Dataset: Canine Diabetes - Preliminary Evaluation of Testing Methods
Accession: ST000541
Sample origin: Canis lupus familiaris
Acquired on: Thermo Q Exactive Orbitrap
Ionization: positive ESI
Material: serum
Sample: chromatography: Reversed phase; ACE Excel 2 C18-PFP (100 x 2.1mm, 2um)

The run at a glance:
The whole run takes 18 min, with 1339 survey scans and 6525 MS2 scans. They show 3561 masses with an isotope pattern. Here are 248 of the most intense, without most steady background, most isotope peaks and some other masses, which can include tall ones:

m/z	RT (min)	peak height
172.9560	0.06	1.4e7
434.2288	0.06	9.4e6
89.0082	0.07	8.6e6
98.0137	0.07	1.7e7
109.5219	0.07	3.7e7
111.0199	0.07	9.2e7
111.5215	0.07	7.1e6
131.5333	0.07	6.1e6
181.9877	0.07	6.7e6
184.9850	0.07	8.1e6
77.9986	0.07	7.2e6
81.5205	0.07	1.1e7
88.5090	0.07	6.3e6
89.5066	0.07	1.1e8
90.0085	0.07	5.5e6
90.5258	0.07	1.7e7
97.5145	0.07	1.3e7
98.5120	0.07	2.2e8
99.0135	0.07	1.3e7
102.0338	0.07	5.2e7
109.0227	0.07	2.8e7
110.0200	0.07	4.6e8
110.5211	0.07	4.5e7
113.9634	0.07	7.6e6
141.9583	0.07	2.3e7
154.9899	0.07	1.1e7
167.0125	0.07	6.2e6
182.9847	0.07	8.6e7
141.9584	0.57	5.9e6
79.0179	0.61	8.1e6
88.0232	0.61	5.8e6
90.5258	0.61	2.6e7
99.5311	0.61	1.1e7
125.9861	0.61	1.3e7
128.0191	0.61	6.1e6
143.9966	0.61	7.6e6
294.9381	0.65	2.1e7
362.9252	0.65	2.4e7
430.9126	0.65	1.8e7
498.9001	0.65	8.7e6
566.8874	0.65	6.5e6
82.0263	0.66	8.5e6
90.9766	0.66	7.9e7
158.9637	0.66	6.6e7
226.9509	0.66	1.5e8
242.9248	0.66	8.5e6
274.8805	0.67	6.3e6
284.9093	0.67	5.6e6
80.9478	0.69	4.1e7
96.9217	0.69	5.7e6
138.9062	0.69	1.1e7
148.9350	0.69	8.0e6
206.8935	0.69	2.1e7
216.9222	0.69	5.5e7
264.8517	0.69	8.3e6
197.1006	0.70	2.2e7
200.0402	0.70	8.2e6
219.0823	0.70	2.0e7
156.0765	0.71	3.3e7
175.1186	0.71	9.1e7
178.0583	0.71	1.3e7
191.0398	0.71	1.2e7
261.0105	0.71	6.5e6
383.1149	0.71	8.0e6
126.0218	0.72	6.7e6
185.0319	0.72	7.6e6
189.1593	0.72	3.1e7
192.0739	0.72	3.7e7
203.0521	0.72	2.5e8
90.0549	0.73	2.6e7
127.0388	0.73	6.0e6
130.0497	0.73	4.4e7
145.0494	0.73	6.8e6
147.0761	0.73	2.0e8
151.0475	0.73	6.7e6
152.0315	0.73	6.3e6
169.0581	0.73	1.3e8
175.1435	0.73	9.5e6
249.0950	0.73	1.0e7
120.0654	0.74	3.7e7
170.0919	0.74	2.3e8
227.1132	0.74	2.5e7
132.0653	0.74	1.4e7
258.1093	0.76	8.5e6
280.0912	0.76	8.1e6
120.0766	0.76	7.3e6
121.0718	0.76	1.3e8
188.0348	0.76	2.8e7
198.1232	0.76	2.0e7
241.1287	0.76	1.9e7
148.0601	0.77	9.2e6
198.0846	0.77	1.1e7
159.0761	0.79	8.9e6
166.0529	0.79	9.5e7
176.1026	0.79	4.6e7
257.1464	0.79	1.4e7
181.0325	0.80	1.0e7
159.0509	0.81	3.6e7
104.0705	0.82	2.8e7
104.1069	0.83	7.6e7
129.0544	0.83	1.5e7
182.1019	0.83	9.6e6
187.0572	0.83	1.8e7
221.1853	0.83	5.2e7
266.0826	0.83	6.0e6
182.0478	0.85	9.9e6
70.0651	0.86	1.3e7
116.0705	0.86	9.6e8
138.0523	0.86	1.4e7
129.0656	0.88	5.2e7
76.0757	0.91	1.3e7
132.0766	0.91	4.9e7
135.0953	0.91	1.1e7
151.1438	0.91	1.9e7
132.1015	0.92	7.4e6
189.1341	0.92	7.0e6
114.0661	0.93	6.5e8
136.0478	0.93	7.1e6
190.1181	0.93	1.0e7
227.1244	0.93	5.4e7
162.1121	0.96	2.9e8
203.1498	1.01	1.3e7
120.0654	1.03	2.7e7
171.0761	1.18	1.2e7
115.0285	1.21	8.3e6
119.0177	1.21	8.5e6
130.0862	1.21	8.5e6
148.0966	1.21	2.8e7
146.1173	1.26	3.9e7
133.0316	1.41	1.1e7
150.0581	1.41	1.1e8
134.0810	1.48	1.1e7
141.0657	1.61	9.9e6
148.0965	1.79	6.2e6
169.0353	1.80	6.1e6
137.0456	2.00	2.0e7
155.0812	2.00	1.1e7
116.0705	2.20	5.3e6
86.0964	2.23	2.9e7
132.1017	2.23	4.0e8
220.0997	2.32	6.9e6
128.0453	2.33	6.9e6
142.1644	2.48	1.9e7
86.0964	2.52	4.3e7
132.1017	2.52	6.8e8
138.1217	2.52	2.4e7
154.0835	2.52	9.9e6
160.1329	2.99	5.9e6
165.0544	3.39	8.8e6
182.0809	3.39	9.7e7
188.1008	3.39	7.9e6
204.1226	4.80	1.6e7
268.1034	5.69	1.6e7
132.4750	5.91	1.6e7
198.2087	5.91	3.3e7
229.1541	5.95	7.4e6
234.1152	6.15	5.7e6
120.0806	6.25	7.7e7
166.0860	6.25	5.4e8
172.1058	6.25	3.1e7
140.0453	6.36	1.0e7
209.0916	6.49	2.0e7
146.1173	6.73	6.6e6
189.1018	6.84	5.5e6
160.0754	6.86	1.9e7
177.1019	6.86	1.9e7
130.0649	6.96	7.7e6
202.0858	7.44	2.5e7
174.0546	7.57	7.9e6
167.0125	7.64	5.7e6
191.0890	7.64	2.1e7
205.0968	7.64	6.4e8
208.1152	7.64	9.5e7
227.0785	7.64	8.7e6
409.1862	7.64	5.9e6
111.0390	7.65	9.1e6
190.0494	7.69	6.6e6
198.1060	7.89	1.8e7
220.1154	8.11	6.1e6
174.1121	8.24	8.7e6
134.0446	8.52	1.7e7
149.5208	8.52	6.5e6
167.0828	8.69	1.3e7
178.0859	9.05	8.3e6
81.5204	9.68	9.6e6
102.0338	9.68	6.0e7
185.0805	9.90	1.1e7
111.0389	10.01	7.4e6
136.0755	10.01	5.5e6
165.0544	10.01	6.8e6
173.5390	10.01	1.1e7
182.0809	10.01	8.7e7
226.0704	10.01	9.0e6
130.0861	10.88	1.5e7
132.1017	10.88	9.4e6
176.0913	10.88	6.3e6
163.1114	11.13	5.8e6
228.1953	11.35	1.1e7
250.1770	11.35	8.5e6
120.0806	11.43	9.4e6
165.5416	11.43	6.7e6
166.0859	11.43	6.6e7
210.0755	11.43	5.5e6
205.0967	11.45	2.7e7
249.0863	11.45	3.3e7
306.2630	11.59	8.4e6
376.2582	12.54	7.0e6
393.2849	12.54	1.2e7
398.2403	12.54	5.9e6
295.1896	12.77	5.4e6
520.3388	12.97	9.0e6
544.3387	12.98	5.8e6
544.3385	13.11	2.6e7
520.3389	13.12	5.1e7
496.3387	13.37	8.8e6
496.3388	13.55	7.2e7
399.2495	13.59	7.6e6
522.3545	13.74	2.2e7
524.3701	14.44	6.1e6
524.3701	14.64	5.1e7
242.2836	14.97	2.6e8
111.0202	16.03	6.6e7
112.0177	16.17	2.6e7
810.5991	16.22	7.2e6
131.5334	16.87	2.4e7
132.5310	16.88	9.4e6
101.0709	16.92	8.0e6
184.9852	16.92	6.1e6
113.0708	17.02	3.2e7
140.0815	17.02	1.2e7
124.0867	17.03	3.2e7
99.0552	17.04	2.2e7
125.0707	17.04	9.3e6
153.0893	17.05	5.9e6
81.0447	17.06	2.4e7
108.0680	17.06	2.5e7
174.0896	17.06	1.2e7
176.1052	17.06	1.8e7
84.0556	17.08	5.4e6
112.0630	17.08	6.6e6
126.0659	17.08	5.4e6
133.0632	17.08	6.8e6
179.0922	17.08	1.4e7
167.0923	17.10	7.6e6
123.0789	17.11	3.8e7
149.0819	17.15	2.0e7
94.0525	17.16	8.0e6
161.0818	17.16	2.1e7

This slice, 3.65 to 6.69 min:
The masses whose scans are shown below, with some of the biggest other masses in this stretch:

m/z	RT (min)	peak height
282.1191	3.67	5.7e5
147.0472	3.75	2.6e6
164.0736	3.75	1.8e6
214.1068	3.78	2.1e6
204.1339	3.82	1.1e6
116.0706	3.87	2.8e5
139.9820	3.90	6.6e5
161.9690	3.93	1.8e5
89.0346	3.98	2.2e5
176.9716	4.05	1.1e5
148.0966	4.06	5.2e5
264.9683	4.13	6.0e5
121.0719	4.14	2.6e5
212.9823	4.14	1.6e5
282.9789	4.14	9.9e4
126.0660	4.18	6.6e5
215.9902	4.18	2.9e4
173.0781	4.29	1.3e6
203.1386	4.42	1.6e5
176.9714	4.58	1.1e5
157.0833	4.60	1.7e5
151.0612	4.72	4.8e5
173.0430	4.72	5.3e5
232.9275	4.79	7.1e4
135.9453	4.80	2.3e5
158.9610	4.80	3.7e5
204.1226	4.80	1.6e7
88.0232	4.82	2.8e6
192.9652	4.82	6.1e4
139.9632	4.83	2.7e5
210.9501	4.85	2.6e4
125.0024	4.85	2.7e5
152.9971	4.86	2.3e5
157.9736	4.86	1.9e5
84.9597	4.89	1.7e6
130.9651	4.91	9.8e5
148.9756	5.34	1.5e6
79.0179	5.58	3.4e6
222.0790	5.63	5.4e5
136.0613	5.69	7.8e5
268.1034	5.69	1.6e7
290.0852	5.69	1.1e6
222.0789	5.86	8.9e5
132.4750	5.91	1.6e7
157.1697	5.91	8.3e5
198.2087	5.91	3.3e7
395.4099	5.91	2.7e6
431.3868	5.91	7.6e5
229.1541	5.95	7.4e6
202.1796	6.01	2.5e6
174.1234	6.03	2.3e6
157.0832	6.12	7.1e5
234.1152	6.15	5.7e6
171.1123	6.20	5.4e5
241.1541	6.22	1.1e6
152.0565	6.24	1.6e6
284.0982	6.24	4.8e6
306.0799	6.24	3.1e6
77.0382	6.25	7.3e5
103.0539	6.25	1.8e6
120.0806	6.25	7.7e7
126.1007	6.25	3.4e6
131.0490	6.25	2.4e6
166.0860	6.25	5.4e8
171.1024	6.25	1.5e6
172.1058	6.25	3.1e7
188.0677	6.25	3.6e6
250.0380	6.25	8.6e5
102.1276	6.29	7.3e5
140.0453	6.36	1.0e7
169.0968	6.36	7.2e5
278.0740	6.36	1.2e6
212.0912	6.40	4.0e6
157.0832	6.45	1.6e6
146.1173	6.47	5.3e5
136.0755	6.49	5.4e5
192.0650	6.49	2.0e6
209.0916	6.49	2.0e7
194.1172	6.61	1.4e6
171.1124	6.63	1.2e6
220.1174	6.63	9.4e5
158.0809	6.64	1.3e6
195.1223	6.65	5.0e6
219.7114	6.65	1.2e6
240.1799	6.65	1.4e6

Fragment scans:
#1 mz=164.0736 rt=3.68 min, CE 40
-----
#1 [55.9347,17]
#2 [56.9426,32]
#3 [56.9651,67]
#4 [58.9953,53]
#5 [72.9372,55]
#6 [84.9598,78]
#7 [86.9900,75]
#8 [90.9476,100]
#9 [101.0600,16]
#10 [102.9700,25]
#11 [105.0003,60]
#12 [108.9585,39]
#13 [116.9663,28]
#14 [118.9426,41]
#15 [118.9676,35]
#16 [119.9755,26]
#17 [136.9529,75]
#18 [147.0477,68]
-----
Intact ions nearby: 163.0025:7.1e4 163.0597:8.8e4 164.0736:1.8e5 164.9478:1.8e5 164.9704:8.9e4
Ion formula C6H14NO2S+; adduct and structure open. Some main peaks are unassigned, so the spectrum may be mixed. The spectrum may be mixed.

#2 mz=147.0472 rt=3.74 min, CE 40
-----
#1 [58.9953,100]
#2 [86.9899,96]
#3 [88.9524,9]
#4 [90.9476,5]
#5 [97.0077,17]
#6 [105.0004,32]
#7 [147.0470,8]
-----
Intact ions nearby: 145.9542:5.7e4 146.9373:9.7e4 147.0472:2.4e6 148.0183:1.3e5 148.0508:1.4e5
Likely formula C6H10O2S ([M+H]+, ion C6H11O2S+). Estimated probability 0.88.
Structure candidates for C6H10O2S [M+H]+, most likely first:
3-propan-2-ylsulfanylprop-2-enoic acid, CC(C)SC=CC(=O)O, p=0.17
3-propylsulfanylprop-2-enoic acid, CCCSC=CC(=O)O, p=0.06
none of these, p=0.77
Peak formulas, by exact mass:
147.0470 C6H11O2S+ (precursor)
105.0004 C3H5O2S+
86.9899 C3H3OS+
58.9953 C2H3S+

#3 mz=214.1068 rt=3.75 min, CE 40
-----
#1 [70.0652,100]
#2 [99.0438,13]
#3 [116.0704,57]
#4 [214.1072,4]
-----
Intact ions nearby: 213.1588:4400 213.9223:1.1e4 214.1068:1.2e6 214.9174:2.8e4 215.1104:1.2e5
Ion formula C10H16NO4+; adduct and structure open. Estimated probability 0.99. Likely class: Carboxylic acids and derivatives.
Peak formulas, by exact mass:
214.1072 C10H16NO4+ (precursor)
116.0704 C5H10NO2+
99.0438 C5H7O2+
70.0652 C4H8N+

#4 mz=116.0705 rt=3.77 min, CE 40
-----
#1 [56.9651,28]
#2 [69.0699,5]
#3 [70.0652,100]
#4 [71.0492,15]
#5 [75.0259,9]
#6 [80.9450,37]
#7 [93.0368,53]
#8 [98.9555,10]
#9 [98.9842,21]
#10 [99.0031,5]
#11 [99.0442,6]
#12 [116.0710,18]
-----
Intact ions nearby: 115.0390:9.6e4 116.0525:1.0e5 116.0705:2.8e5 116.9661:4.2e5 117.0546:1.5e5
Ion formula probably C5H10NO2+.

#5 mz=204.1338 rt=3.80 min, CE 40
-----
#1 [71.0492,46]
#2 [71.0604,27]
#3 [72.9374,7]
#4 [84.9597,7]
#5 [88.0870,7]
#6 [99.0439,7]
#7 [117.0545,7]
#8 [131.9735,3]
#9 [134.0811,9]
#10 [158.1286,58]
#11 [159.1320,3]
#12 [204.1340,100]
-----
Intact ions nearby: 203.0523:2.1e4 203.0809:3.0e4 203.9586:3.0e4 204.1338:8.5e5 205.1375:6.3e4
Likely formula C8H17N3O3 ([M+H]+, ion C8H18N3O3+). Estimated probability 0.97. Likely class: Carboxylic acids and derivatives.
Peak formulas, by exact mass:
204.1340 C8H18N3O3+ (precursor)
158.1286 C7H16N3O+
134.0811 C5H12NO3+
117.0545 C5H9O3+
99.0439 C5H7O2+
88.0870 C3H10N3+
71.0604 C3H7N2+
71.0492 C4H7O+

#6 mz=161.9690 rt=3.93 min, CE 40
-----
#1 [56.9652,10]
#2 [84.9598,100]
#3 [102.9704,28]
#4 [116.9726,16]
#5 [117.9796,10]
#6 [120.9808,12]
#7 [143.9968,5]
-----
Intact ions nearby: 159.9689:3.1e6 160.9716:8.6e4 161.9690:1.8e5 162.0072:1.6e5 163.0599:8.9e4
Reads as inorganic or metal-containing ion. Estimated probability 0.80. The spectrum may be mixed.

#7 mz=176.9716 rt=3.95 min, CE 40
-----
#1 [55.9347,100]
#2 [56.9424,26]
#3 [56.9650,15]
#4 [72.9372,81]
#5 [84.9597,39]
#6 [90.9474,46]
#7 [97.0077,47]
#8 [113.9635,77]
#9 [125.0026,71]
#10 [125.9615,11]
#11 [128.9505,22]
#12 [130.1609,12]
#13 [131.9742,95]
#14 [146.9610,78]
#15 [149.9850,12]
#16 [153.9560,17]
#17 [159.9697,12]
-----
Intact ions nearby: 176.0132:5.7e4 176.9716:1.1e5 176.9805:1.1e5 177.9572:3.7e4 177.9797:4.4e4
Reads as inorganic or metal-containing ion. Estimated probability 0.80. The spectrum may be mixed.

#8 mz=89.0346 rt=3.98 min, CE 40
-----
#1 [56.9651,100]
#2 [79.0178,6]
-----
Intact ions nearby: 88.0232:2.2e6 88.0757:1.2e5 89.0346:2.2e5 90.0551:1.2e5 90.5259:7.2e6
Ion formula probably C2H5N2O2+. Some main peaks are unassigned, so the spectrum may be mixed. The spectrum may be mixed.

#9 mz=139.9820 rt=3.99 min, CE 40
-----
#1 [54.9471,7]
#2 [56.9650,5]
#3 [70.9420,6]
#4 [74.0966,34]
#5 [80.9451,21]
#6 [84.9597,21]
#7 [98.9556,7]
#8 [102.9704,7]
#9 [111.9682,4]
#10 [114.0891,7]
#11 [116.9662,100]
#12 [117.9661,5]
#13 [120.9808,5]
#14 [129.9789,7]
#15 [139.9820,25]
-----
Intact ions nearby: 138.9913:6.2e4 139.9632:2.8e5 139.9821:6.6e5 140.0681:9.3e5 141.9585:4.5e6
Reads as inorganic or metal-containing ion. Estimated probability 0.80. The spectrum may be mixed.

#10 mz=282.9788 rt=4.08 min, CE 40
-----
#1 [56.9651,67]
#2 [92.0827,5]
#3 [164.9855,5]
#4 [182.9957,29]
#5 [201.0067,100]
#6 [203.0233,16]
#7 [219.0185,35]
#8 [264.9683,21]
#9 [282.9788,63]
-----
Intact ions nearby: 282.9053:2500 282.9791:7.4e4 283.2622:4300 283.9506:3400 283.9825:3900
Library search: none. No confident formula. Precursor loses H2O to 264.9683, SO3 to 203.0233.

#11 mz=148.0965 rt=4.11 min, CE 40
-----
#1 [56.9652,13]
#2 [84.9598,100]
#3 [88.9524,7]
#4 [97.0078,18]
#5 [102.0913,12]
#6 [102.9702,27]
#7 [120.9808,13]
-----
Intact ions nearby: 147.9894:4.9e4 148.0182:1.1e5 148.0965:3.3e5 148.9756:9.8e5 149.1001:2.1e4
Ion formula probably C6H14NO3+. This spectrum alone may not be enough to confirm it. Some main peaks are unassigned, so the spectrum may be mixed.

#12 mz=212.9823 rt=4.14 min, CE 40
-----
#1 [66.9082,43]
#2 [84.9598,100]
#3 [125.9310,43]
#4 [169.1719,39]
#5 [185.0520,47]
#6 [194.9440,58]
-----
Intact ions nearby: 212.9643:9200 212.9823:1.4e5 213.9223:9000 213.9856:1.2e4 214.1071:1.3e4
Reads as inorganic or metal-containing ion. Estimated probability 0.65.

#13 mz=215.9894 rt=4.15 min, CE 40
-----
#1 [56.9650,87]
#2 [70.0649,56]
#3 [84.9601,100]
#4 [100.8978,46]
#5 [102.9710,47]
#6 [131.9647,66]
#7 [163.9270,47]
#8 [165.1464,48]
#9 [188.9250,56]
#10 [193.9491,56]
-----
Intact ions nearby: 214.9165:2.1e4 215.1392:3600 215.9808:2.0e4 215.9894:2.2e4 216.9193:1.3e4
Reads as inorganic or metal-containing ion. Estimated probability 0.65.

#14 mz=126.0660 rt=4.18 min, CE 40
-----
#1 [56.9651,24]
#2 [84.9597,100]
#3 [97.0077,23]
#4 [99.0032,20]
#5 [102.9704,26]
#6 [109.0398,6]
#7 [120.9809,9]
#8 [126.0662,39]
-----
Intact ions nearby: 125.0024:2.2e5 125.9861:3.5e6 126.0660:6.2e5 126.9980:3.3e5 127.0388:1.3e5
Ion formula probably C5H8N3O+. Some main peaks are unassigned, so the spectrum may be mixed. The spectrum may be mixed.

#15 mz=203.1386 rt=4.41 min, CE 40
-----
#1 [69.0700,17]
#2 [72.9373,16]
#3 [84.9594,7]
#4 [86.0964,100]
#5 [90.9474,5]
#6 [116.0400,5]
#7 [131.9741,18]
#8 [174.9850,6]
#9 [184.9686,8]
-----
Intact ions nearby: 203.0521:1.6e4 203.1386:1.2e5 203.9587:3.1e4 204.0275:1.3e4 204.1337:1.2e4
Ion formula probably C9H19N2O3+. Estimated probability 0.86. Likely class: Carboxylic acids and derivatives.
Structure candidates for C9H18N2O3 [M+H]+, most likely first:
Leu-ala, CC(C)CC(N)C(=O)NC(C)C(=O)O, p=0.17
Ala-Ile, CCC(C)C(NC(=O)C(C)N)C(=O)O, p=0.09
H-ile-ala-oh, CCC(C)C(N)C(=O)NC(C)C(=O)O, p=0.08
none of these, p=0.66
Peak formulas, by exact mass:
86.0964 C5H12N+
69.0700 C5H9+

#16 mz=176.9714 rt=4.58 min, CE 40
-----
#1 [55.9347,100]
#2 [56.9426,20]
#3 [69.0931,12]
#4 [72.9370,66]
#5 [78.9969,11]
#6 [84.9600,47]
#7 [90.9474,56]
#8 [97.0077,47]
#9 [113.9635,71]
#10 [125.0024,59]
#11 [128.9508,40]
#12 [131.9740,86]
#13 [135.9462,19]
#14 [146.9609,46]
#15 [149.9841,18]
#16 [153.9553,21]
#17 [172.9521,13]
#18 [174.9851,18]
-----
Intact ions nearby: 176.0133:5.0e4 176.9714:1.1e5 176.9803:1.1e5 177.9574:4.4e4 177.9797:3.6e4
Reads as inorganic or metal-containing ion. Estimated probability 0.80. The spectrum may be mixed.

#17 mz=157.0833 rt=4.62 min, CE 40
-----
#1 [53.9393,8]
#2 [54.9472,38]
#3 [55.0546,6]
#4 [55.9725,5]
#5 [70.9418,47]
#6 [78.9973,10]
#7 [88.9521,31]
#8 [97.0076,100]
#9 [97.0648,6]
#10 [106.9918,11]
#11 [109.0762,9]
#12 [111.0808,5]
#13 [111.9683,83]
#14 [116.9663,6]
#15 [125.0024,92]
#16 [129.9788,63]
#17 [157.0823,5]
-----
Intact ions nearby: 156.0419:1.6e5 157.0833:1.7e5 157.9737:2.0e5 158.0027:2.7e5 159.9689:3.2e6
Ion formula probably C6H14NaO3+. This spectrum alone may not be enough to confirm it. Some main peaks are unassigned, so the spectrum may be mixed.

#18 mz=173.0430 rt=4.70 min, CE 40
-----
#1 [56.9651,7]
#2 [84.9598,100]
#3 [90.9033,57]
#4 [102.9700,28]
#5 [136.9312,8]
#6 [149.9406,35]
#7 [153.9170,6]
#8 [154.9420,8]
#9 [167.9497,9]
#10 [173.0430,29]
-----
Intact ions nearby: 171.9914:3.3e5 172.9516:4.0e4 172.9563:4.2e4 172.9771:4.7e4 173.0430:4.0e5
Ion formula C6H6N4NaO+; adduct and structure open. This ion alone may not settle the call. Some main peaks are unassigned, so the spectrum may be mixed.

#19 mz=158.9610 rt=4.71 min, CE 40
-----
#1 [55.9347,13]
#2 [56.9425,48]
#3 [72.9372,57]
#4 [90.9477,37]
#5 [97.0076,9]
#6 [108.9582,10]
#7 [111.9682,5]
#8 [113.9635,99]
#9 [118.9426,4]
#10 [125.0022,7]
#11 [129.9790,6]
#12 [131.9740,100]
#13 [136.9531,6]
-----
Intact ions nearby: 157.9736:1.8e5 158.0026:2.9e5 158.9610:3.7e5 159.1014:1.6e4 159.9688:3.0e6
Reads as inorganic or metal-containing ion. Estimated probability 0.80.

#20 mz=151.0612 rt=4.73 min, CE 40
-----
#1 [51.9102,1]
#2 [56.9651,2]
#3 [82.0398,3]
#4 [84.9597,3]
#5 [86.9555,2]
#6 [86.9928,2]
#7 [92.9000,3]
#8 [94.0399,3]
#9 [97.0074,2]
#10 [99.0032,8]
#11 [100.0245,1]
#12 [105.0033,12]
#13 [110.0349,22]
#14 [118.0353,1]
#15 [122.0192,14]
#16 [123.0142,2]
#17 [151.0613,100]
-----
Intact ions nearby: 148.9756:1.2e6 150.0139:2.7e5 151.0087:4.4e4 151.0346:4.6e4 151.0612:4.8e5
Ion formula C6H7N4O+; adduct and structure open.

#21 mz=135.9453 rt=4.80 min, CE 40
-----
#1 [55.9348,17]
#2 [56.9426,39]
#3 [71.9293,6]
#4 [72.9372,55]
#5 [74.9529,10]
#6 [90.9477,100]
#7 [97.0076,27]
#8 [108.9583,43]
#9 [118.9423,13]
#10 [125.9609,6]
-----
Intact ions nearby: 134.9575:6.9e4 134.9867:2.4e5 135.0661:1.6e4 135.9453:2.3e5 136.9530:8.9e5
Reads as inorganic or metal-containing ion. Estimated probability 0.80.

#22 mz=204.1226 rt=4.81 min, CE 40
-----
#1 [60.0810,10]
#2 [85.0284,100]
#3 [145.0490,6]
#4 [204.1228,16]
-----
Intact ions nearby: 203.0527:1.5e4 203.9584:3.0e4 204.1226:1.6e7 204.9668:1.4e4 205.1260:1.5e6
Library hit: Acetylcarnitine; C9H18NO4; [M]+; C[N+](C)(C)CC(CC(=O)O)OC(C)=O.
Peak formulas, by exact mass:
204.1228 C9H18NO4+ (precursor)
145.0490 C6H9O4+ (*CC(CC(=O)O)OC(C)=O)
85.0284 C4H5O2+ acylcarnitine marker
60.0810 C3H10N+ protonated trimethylamine

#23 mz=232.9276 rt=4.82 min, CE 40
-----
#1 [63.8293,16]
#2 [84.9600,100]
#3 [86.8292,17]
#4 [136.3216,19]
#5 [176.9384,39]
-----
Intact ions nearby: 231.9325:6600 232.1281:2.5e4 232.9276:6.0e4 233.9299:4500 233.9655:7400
Reads as inorganic or metal-containing ion. This scan alone may not settle the call. Estimated probability 0.78.

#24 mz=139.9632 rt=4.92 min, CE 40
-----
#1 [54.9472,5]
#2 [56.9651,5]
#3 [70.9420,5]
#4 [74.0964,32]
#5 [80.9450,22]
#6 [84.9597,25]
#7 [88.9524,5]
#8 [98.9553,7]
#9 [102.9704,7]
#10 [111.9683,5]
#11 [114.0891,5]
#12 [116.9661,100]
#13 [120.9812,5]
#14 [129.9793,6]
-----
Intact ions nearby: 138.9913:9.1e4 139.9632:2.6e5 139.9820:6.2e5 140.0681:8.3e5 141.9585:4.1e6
Reads as inorganic or metal-containing ion. Estimated probability 0.80. The spectrum may be mixed.

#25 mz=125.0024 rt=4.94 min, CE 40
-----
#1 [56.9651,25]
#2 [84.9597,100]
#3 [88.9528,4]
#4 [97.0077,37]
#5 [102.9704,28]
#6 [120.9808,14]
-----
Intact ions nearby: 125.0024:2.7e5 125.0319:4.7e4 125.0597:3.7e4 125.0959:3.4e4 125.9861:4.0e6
Reads as inorganic or metal-containing ion. Estimated probability 0.80.

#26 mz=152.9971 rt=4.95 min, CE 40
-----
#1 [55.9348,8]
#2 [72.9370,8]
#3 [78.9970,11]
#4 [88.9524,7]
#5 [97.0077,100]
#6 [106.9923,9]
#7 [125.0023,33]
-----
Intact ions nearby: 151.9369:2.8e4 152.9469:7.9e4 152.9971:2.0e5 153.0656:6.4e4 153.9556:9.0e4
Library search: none. No confident formula. Precursor loses CO to 125.0023. The spectrum may be mixed.

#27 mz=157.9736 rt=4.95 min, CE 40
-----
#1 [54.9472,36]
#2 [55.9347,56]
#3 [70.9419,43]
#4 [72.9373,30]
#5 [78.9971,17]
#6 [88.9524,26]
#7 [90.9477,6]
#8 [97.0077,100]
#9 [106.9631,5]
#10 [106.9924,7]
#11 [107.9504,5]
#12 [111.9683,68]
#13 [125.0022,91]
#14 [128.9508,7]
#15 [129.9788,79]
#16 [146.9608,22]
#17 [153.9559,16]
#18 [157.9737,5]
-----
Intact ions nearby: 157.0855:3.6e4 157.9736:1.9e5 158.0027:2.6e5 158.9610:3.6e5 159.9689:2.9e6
Reads as inorganic or metal-containing ion. Estimated probability 0.80. The spectrum may be mixed.

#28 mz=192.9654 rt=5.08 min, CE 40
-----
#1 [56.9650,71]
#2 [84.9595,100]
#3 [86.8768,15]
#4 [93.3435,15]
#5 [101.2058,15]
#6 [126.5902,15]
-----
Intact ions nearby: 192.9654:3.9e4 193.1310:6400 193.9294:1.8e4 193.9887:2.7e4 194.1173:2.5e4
Likely calcium adduct ion: CaC3H5O7+. Estimated probability 0.89.

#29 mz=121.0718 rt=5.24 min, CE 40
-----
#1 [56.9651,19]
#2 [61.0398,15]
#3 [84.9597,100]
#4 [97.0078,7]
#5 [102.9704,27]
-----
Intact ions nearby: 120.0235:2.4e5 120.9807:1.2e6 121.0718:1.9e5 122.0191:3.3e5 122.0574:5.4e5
Ion formula probably C2H9N4O2+. This spectrum alone may not be enough to confirm it. Some main peaks are unassigned, so the spectrum may be mixed. The spectrum may be mixed.

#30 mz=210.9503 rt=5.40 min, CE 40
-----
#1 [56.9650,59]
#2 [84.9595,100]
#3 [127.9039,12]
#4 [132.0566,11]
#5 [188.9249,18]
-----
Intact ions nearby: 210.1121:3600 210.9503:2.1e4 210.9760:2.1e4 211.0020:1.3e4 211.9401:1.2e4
Reads as inorganic or metal-containing ion. Estimated probability 0.80. The spectrum may be mixed.

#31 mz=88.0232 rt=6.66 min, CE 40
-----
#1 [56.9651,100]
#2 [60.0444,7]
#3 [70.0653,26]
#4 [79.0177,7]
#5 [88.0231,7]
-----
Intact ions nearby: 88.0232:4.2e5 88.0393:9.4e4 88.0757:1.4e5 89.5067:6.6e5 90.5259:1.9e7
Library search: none. No confident formula.

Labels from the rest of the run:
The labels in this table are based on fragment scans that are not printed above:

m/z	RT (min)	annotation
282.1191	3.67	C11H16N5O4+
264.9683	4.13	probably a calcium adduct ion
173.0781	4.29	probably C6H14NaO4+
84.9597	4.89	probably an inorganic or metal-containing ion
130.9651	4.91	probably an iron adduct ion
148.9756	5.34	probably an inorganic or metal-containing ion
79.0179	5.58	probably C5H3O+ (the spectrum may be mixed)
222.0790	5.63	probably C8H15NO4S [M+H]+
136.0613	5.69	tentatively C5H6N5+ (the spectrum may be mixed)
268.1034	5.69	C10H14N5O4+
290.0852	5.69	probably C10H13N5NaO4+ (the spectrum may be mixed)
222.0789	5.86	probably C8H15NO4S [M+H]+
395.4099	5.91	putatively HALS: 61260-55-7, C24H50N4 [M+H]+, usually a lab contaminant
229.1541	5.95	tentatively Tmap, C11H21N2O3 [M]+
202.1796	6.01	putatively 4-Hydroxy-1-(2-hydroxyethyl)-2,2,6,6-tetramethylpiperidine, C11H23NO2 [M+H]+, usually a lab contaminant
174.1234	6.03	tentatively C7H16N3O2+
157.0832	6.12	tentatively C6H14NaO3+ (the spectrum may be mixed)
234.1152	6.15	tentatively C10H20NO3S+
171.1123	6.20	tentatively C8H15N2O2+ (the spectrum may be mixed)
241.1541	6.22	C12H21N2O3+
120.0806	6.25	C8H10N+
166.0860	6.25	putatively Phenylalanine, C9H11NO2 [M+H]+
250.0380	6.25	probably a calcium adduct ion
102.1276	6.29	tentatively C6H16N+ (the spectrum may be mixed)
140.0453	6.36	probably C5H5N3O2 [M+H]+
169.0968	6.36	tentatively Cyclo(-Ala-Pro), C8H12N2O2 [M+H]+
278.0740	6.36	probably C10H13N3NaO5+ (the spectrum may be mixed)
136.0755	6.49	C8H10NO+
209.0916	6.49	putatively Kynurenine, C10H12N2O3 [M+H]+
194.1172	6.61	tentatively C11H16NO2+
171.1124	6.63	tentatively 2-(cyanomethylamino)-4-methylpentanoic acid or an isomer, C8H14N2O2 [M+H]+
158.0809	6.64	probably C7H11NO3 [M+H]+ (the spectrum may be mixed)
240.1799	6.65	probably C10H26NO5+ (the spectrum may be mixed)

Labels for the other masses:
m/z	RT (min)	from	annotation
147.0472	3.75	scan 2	probably C6H10O2S [M+H]+
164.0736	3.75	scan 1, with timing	probably [M+NH4]+ of the molecule that gives 147.0472 (C6H10O2S)
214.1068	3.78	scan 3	C10H16NO4+
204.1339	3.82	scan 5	probably C8H17N3O3 [M+H]+
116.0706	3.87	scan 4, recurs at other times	tentatively C5H10NO2+ (perhaps background, or a peak's tail)
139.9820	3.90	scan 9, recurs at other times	probably an inorganic or metal-containing ion (perhaps background, or a peak's tail)
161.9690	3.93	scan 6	probably an inorganic or metal-containing ion
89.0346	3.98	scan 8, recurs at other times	tentatively C2H5N2O2+ (the spectrum may be mixed) (perhaps background, or a peak's tail)
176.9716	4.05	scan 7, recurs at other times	probably an inorganic or metal-containing ion (perhaps background, or a peak's tail)
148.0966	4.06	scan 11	tentatively C6H14NO3+ (the spectrum may be mixed)
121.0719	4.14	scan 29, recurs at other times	tentatively C2H9N4O2+ (the spectrum may be mixed) (perhaps background, or a peak's tail)
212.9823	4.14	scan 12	probably an inorganic or metal-containing ion
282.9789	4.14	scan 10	unlabelled
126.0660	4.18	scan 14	tentatively C5H8N3O+ (the spectrum may be mixed)
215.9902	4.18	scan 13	probably an inorganic or metal-containing ion
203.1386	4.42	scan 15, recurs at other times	tentatively C9H19N2O3+ (perhaps background, or a peak's tail)
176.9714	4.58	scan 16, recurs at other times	probably an inorganic or metal-containing ion (perhaps background, or a peak's tail)
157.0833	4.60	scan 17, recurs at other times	tentatively C6H14NaO3+ (the spectrum may be mixed) (perhaps background, or a peak's tail)
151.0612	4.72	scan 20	probably C6H7N4O+
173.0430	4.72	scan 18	probably C6H6N4NaO+ (the spectrum may be mixed)
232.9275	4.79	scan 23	probably an inorganic or metal-containing ion
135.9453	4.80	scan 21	probably an inorganic or metal-containing ion
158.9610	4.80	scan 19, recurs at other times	probably an inorganic or metal-containing ion (perhaps background, or a peak's tail)
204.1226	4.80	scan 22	putatively Acetylcarnitine, C9H18NO4 [M]+
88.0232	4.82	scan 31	unlabelled
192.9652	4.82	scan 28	probably a calcium adduct ion
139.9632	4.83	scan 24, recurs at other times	probably an inorganic or metal-containing ion (perhaps background, or a peak's tail)
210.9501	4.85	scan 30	probably an inorganic or metal-containing ion
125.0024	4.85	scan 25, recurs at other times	probably an inorganic or metal-containing ion (perhaps background, or a peak's tail)
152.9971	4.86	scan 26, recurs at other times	unlabelled (perhaps background, or a peak's tail)
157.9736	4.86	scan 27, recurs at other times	probably an inorganic or metal-containing ion (perhaps background, or a peak's tail)
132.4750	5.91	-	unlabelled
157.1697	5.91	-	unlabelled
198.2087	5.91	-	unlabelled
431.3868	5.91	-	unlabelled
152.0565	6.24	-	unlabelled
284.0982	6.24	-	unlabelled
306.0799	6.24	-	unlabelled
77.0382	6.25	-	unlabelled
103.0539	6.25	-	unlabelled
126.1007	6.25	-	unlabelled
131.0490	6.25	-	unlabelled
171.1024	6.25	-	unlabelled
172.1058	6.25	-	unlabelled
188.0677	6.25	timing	probably [M+Na]+ of the molecule that gives 166.0860 (putatively Phenylalanine)
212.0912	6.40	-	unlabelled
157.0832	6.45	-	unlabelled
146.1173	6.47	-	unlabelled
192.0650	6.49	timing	probably [M+H-NH3]+ of the molecule that gives 209.0916 (putatively Kynurenine)
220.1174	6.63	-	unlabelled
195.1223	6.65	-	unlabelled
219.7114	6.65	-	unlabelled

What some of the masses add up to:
- At 3.75 min, 2 masses probably come from one molecule, C6H10O2S: 147.0472 [M+H]+ and 164.0736 [M+NH4]+.
- At 6.25 min, 2 masses probably come from one molecule, putatively Phenylalanine (C9H11NO2): 166.0860 [M+H]+ and 188.0677 [M+Na]+.
- At 6.49 min, 2 masses probably come from one molecule, putatively Kynurenine (C10H12N2O3): 209.0916 [M+H]+ and 192.0650 [M+H-NH3]+.